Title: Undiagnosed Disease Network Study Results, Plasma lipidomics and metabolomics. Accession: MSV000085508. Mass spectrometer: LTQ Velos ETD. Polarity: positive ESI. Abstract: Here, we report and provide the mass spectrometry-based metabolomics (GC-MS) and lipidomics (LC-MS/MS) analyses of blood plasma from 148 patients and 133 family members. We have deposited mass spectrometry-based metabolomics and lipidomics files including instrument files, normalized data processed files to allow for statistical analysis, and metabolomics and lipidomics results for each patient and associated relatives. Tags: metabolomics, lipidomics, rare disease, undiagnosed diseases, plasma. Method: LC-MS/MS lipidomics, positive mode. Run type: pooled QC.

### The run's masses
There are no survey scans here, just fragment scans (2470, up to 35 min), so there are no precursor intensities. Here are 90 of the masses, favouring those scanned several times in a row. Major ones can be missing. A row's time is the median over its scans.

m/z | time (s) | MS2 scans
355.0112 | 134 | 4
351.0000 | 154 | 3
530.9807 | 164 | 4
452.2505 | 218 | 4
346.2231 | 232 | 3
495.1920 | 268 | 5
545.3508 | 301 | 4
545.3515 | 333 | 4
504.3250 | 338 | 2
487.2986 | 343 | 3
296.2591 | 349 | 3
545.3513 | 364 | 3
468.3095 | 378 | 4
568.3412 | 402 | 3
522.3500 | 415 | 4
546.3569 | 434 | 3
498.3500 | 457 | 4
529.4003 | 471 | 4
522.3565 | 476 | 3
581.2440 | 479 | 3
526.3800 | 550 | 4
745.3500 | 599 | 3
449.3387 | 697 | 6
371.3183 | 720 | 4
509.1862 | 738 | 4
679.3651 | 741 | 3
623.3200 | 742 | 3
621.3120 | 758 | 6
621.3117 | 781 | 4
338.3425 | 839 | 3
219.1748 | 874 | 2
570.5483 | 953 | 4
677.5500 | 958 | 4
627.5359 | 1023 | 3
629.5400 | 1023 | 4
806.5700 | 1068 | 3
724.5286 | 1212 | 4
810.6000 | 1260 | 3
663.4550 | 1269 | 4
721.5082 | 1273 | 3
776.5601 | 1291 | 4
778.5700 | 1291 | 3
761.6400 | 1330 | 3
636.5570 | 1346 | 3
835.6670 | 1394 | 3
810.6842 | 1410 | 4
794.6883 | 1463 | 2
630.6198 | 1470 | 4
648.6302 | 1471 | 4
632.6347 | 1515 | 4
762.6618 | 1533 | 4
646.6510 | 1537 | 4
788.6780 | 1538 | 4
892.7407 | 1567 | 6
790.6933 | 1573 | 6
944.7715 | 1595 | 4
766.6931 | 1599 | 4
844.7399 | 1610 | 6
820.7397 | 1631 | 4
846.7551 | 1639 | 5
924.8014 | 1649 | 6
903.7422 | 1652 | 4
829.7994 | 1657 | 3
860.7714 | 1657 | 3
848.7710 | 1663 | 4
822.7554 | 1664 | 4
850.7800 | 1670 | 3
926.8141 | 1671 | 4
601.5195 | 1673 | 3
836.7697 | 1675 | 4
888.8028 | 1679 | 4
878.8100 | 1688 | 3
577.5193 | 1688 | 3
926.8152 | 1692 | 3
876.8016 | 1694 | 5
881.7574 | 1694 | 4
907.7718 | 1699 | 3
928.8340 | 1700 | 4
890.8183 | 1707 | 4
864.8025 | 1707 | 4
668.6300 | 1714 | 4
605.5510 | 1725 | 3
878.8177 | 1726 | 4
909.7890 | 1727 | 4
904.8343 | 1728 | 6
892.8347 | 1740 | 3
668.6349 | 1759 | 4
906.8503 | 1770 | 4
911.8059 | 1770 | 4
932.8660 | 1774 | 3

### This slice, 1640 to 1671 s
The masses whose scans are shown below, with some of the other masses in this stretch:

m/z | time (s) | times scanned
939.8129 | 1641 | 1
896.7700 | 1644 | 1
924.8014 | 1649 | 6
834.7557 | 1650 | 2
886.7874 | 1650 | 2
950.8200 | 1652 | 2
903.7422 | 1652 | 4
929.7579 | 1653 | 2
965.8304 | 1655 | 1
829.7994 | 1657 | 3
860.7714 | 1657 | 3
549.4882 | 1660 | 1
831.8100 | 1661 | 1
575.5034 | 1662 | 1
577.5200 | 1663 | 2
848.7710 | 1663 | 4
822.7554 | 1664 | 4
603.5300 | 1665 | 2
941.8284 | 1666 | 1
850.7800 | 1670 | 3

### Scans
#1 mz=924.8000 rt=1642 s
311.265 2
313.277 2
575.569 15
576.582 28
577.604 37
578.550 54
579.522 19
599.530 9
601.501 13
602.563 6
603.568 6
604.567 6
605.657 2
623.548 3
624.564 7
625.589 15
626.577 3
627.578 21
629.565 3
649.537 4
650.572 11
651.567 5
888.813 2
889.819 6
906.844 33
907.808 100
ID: Tentative composition C59H106NO6+. A better scan would help confirm this.

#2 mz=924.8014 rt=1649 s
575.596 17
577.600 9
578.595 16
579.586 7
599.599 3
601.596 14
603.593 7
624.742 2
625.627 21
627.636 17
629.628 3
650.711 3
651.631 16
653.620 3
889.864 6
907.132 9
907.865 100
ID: Tentative composition C59H106NO6+. Some main peaks are unassigned, so the spectrum may be mixed.

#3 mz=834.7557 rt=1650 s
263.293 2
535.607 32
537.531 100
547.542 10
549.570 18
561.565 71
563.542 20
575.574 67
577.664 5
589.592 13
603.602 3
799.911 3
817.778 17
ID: Tentative composition C52H100NO6+.

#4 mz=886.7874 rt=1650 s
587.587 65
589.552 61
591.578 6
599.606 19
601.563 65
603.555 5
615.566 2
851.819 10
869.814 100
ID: Tentative composition C56H104NO6+.

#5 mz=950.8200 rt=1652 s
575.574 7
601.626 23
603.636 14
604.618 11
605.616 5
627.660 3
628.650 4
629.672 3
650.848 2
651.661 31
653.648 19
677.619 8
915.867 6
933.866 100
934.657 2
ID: Tentative composition C61H108NO6+. Some main peaks are unassigned, so the spectrum may be mixed.

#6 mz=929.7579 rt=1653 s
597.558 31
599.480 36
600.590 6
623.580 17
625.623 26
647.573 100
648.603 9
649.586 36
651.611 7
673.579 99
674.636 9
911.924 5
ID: Ion C59H102NaO6+, likely [M+Na]+ of C59H102O6; structure open. Class: Glycerolipids. A better scan would help confirm this.
Peaks: 651.611 = C45H79O2+; 647.573 = C43H76NaO2+; 623.580 = C43H75O2+; 599.480 = C40H64NaO2+; 597.558 = C39H74NaO2+

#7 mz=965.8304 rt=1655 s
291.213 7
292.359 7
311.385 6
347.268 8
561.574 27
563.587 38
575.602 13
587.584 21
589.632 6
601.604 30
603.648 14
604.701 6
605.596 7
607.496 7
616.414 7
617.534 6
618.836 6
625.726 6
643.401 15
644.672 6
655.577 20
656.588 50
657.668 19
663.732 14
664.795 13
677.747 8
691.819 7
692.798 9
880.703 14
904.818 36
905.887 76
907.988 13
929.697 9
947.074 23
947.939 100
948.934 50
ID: Tentative composition C61H109N2O6+. Another ion of the same compound would help confirm this.

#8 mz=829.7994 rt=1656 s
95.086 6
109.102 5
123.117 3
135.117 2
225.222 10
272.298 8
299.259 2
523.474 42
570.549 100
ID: By mass alone: 109.102 C8H13+, 95.086 C7H11+.

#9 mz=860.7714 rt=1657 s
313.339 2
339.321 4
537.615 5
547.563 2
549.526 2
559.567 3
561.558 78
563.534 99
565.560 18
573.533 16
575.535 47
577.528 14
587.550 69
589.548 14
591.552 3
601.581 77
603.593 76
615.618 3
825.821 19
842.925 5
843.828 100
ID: Tentative composition C54H102NO6+.

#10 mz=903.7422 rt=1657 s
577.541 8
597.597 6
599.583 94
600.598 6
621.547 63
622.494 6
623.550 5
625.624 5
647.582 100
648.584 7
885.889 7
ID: Composition C57H100NaO6+; not identified further. A better scan would help confirm this.

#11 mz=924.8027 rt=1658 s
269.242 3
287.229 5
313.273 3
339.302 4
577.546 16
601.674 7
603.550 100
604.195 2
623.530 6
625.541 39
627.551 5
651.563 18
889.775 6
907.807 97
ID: Elutes with scan 6, and together they fit one molecule, C59H102O6, as [M+Na]+ there and [M+NH4]+ here. So this ion is probably C59H106NO6+.
Peaks: 651.563 = C43H73NO3+•; 625.541 = C38H73O6+; 603.550 = C43H71O+

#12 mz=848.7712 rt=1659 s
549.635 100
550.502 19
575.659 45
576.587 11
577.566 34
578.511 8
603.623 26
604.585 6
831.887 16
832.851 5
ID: Tentative composition C53H102NO6+.

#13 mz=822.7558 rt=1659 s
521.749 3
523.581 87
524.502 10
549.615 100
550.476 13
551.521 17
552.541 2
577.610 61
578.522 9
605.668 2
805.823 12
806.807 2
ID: Composition C51H100NO6+; not identified further. A better scan would help confirm this.

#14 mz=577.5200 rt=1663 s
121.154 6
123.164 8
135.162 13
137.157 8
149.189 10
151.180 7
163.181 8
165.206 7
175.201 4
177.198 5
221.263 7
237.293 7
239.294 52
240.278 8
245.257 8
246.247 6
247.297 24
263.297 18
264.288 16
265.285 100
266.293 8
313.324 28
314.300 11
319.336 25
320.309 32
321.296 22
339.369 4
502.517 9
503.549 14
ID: Composition C37H69O4+; not identified further. A better scan would help confirm this.

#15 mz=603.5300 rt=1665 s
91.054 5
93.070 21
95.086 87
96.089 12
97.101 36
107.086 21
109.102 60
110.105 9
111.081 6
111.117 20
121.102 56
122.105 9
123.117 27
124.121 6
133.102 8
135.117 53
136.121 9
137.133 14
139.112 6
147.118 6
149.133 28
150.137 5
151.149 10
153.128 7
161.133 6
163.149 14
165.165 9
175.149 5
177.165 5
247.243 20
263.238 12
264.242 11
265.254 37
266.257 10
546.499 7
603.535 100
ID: By mass alone: 165.165 C12H21+, 163.149 C12H19+, 161.133 C12H17+, 153.128 C10H17O+, 151.149 C11H19+, 149.133 C11H17+, 147.118 C11H15+, 139.112 C9H15O+, 137.133 C10H17+, 135.117 C10H15+, 133.102 C10H13+, 123.117 C9H15+, 121.102 C9H13+, 111.117 C8H15+, 111.081 C7H11O+, 109.102 C8H13+, 107.086 C8H11+, 97.101 C7H13+, 95.086 C7H11+, 93.070 C7H9+, 91.054 C7H7+. Tentative formulas, best first: C34H71N2O6+ 0.44.

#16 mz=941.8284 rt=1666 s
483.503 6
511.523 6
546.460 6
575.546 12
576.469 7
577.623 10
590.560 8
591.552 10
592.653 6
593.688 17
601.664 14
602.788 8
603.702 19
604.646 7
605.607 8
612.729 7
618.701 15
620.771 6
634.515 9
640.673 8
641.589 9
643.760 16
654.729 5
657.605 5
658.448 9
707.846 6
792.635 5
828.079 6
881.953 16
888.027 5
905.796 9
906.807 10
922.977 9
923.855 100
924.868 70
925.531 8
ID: Composition C59H109N2O6+; not identified further. Another ion of the same compound would help confirm this.

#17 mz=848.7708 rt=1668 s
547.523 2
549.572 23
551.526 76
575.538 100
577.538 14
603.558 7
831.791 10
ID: Tentative composition C53H102NO6+.

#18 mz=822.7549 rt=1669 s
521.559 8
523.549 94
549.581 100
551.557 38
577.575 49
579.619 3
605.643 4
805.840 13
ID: Composition C51H100NO6+; not identified further. A better scan would help confirm this.

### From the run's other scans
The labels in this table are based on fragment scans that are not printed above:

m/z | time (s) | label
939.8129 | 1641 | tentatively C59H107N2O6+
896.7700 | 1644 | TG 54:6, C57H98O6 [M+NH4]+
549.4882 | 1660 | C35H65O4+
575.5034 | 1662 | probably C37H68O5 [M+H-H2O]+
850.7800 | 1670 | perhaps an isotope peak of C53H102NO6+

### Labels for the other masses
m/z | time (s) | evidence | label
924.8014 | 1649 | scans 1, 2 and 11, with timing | probably [M+NH4]+ of the molecule that gives 929.7579 (C59H102O6)
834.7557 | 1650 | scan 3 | tentatively C52H100NO6+
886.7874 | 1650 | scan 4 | tentatively C56H104NO6+
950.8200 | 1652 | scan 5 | tentatively C61H108NO6+ (the spectrum may be mixed)
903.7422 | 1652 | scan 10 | probably C57H100NaO6+
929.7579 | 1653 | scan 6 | probably C59H102O6 [M+Na]+
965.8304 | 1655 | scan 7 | tentatively C61H109N2O6+
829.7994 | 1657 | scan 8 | not assigned
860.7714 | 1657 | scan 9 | tentatively C54H102NO6+
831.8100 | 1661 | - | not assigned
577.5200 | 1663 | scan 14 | probably C37H69O4+
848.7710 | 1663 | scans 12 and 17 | tentatively C53H102NO6+
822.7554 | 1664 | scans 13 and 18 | probably C51H100NO6+
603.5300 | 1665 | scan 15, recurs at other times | not assigned (perhaps background, or a peak's tail)
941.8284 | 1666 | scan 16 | probably C59H109N2O6+

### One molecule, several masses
- At 1653 s, 2 masses probably come from one molecule, C59H102O6: 929.7579 [M+Na]+ and 924.8014 [M+NH4]+.